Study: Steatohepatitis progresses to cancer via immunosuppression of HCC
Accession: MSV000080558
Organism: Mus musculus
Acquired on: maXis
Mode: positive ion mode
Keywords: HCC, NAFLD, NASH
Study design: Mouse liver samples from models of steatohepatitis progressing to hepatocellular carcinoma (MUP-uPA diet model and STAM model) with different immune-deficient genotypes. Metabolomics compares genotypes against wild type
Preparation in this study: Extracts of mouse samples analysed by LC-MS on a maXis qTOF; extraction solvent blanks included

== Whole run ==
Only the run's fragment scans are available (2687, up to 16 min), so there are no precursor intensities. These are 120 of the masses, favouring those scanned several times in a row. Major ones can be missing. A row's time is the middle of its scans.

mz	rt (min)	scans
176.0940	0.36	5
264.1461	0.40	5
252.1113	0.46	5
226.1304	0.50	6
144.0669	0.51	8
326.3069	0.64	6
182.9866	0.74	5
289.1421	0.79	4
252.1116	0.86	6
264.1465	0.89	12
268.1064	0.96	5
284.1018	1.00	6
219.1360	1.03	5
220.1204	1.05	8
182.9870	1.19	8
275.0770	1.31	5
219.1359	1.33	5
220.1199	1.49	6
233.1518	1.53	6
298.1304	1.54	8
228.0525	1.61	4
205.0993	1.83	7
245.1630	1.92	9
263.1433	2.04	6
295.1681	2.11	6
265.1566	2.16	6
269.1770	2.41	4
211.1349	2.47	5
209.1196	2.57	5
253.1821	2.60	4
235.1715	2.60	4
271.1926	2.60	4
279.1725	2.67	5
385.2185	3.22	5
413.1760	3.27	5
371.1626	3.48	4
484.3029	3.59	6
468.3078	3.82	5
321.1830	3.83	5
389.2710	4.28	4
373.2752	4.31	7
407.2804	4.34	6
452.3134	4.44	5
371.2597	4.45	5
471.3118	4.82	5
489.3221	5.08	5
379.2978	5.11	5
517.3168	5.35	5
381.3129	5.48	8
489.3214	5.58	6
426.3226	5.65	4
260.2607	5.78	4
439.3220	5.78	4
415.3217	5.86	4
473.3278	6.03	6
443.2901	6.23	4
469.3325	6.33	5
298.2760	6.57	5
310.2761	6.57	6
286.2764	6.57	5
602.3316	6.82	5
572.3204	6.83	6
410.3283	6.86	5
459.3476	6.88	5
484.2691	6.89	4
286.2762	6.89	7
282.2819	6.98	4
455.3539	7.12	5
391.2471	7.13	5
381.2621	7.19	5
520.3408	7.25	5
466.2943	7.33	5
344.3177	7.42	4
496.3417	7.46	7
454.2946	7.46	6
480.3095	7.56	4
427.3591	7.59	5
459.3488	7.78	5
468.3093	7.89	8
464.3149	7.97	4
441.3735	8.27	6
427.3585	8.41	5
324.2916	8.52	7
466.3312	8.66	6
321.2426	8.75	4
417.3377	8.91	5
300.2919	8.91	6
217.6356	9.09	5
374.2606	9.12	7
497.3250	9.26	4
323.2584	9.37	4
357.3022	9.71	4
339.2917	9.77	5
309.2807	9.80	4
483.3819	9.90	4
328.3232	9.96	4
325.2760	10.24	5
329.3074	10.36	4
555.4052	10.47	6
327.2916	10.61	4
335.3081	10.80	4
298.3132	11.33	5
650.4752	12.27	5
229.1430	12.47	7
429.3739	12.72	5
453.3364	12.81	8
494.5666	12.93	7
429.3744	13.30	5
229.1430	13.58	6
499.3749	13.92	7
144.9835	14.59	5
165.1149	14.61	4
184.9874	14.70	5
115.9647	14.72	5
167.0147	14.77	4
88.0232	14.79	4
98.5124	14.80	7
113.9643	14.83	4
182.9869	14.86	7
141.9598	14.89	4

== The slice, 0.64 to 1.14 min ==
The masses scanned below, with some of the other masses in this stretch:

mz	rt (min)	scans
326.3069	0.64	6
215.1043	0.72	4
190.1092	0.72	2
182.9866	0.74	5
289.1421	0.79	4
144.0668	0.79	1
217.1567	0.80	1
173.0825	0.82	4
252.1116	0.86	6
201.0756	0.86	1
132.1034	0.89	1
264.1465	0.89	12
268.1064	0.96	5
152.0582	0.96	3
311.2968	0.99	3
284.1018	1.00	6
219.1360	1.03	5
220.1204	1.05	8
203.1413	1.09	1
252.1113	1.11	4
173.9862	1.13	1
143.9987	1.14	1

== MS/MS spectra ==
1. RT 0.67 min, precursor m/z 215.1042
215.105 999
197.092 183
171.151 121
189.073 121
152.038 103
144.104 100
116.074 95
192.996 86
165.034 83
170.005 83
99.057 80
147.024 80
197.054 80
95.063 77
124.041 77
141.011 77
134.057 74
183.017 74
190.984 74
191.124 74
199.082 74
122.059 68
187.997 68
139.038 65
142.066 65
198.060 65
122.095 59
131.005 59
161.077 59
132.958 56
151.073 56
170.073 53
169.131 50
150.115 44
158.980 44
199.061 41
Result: Tentative composition C9H15N2O4+. This scan alone may not settle the call.

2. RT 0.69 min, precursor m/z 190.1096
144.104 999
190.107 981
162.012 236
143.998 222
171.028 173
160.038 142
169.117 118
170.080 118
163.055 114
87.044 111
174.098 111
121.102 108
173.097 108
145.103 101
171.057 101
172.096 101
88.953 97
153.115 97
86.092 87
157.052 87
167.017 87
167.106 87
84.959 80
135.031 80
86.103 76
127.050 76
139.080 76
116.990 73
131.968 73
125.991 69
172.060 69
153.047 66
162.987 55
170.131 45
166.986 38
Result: Composition C8H16NO4+; not identified further. This scan alone may not settle the call.

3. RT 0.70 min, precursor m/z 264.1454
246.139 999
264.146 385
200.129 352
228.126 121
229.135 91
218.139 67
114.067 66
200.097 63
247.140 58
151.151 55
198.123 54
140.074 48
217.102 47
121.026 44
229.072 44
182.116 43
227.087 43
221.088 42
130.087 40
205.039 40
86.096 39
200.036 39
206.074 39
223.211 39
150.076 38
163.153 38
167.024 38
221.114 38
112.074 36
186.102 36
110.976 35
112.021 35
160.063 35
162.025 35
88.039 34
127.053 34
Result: Composition C11H22NO6+; not identified further. This scan alone may not settle the call. Much of the strong signal is not assigned to this ion.

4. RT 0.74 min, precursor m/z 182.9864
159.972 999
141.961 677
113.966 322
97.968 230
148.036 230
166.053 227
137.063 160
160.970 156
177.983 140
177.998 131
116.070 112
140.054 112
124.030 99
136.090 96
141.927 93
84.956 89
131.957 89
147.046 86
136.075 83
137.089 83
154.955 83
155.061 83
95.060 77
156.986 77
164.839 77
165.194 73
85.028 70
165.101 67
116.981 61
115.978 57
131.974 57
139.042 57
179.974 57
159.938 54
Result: Likely inorganic or metal-containing ion. This scan alone may not settle the call. Confidence 0.78.

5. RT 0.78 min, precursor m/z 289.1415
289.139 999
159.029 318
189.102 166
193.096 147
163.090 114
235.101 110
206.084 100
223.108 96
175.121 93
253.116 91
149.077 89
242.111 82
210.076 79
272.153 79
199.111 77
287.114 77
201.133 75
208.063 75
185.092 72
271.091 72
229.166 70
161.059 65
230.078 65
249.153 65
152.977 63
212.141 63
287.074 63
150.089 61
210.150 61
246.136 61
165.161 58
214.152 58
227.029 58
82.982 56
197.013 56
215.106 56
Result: Tentative composition C12H21N2O6+. This scan alone may not settle the call.

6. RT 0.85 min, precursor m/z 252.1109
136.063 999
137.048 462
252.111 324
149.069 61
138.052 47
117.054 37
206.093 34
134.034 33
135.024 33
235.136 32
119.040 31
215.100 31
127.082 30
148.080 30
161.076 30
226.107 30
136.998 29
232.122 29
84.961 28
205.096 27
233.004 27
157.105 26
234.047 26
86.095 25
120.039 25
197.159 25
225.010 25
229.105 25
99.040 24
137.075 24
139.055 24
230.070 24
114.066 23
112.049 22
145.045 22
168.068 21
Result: [M+H]+ of C10H13N5O3; best candidate, uncertain: Deoxyadenosine, Nc1ncnc2c1ncn2C1CC(O)C(CO)O1. Confidence 0.52.
Possible structures for C10H13N5O3 [M+H]+ (probability): Deoxyadenosine, Nc1ncnc2c1ncn2C1CC(O)C(CO)O1 (0.52); cordycepin, Nc1ncnc2c1ncn2C1OC(CO)CC1O (0.10); 5'-deoxyadenosine, CC1OC(n2cnc3c(N)ncnc32)C(O)C1O (0.07); none of these (0.31)

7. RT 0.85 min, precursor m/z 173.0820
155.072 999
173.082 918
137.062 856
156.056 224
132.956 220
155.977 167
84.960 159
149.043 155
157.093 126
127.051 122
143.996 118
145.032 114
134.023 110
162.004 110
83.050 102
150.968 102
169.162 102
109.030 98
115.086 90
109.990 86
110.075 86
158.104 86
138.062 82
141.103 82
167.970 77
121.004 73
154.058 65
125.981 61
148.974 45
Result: Mass differences fit H2O to 155.072, 2 H2O to 137.062. Formula candidates: C8H13O4+ 0.81. If right, neutral C8H12O4, [M+H]+. Under C8H13O4+: peaks explained: 155.072 C8H11O3+, 137.062 C8H9O2+, 109.030 C6H5O2+, 83.050 C5H7O+.

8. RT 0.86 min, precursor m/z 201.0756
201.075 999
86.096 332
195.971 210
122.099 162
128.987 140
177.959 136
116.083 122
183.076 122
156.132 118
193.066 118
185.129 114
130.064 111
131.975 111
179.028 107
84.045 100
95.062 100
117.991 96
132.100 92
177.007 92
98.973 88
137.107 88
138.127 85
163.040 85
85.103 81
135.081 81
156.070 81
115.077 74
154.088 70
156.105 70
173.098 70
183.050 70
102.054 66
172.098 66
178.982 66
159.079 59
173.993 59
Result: Small ions: 95.062 C5H7N2+, 84.045 C4H6NO+. Possible markers: 84.045 (glutamate or glutamine fragment).

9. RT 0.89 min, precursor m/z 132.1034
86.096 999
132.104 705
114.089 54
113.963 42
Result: Ion C6H14NO2+, likely [M+H]+ of C6H13NO2; structure open. This scan alone may not settle the call. Confidence 0.76.
Annotated peaks: 132.104 C6H14NO2+ (precursor); 86.096 C5H12N+ (CH2O2 lost)
Possible structures for C6H13NO2 [M+H]+ (probability): Leucine, CC(C)CC(N)C(=O)O (0.43); Isoleucine, CCC(C)C(N)C(=O)O (0.05); none of these (0.52)

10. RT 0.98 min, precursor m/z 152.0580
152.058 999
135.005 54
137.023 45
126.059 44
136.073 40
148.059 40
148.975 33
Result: Tentative composition C5H6N5O+. This scan alone may not settle the call.

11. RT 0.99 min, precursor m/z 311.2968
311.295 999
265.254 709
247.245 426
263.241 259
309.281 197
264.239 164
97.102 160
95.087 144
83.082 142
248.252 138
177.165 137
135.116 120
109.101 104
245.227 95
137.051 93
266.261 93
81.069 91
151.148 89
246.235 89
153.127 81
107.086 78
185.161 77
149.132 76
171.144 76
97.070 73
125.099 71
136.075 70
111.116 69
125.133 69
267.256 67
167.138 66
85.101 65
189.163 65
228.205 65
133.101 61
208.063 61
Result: Probably FA 18:1 ethyl ester, C20H38O2, as [M+H]+. Confidence 0.89.
Annotated peaks: 311.295 C20H39O2+ (precursor); 265.254 C18H33O+ (C2H6O lost); 247.245 C18H31+; 245.227 C18H29+; 153.127 C10H17O+; 151.148 C11H19+; 149.132 C11H17+; 135.116 C10H15+; 133.101 C10H13+; 125.133 C9H17+; 109.101 C8H13+; 107.086 C8H11+; 97.102 C7H13+; 95.087 C7H11+; 85.101 C6H13+

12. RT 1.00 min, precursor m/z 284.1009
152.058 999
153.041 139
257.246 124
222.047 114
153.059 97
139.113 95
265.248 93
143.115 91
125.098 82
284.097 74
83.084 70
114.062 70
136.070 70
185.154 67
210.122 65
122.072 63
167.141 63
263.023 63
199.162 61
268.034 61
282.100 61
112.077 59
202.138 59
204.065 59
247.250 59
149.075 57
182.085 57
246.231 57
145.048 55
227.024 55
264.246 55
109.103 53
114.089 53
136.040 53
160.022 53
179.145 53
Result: Ion C10H14N5O5+, likely [M+H]+ of C10H13N5O5; structure open. This scan alone may not settle the call. Confidence 0.84.
Annotated peaks: 284.097 C10H14N5O5+ (precursor); 153.041 C5H5N4O2+; 152.058 C5H6N5O+; 136.040 C7H6NO2+; 122.072 C6H8N3+; 112.077 C6H10NO+
Possible structures for C10H13N5O5 [M+H]+ (probability): Guanosine, Nc1nc2c(ncn2C2OC(CO)C(O)C2O)c(=O)[nH]1 (0.20); Crotonoside, Nc1nc(O)nc2c1ncn2C1OC(CO)C(O)C1O (0.03); none of these (0.77)

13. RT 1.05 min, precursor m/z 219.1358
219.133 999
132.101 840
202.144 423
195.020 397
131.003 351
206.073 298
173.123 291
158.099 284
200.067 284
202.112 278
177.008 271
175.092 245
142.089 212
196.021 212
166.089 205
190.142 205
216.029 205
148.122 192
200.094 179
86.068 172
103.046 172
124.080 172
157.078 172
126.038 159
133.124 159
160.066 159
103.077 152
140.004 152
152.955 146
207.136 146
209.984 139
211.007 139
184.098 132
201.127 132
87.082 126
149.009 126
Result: Composition C9H19N2O4+; not identified further. This scan alone may not settle the call. Much of the strong signal is not assigned to this ion.

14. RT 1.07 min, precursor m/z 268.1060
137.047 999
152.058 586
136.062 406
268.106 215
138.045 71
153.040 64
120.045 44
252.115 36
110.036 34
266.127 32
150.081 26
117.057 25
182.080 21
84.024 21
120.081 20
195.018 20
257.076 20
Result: [M+H]+ of C10H13N5O4; best candidate, uncertain: Adenosine, Nc1ncnc2c1ncn2C1OC(CO)C(O)C1O. Confidence 0.62. Class: Purine nucleosides.
Annotated peaks: 268.106 C10H14N5O4+ (precursor); 153.040 C5H5N4O2+; 152.058 C5H6N5O+; 137.047 C5H5N4O+; 136.062 C5H6N5+; 120.045 C7H6NO+
Possible structures for C10H13N5O4 [M+H]+ (probability): Adenosine, Nc1ncnc2c1ncn2C1OC(CO)C(O)C1O (0.62); 2'-Deoxyguanosine, N=c1nc(O)c2ncn(C3CC(O)C(CO)O3)c2[nH]1 (0.03); none of these (0.35)

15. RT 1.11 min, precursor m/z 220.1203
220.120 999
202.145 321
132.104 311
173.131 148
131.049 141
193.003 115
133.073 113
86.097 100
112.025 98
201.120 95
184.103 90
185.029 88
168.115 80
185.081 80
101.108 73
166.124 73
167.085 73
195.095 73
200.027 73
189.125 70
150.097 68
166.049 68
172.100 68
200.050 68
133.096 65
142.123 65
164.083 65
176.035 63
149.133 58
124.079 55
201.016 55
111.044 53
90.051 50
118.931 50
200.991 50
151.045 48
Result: Tentative composition C9H18NO5+. This scan alone may not settle the call.

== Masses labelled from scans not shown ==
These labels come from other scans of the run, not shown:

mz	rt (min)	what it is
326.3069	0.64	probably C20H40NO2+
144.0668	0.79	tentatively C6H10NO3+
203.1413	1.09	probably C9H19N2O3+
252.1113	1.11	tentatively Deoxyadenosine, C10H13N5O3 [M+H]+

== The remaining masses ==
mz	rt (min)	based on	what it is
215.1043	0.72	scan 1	tentatively C9H15N2O4+
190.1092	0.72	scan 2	probably C8H16NO4+
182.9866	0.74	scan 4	probably an inorganic or metal-containing ion
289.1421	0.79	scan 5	tentatively C12H21N2O6+
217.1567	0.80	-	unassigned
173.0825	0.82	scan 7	unassigned
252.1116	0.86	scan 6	tentatively Deoxyadenosine, C10H13N5O3 [M+H]+
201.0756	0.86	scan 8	unassigned
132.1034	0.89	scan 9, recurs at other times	probably C6H13NO2 [M+H]+ (perhaps background, or a peak's tail)
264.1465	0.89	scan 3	probably C11H22NO6+ (the spectrum may be mixed)
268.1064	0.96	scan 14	tentatively Adenosine, C10H13N5O4 [M+H]+
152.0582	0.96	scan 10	tentatively C5H6N5O+
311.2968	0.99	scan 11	likely FA 18:1 ethyl ester, C20H38O2 [M+H]+
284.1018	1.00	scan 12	probably C10H13N5O5 [M+H]+
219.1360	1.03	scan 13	probably C9H19N2O4+ (the spectrum may be mixed)
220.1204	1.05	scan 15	tentatively C9H18NO5+
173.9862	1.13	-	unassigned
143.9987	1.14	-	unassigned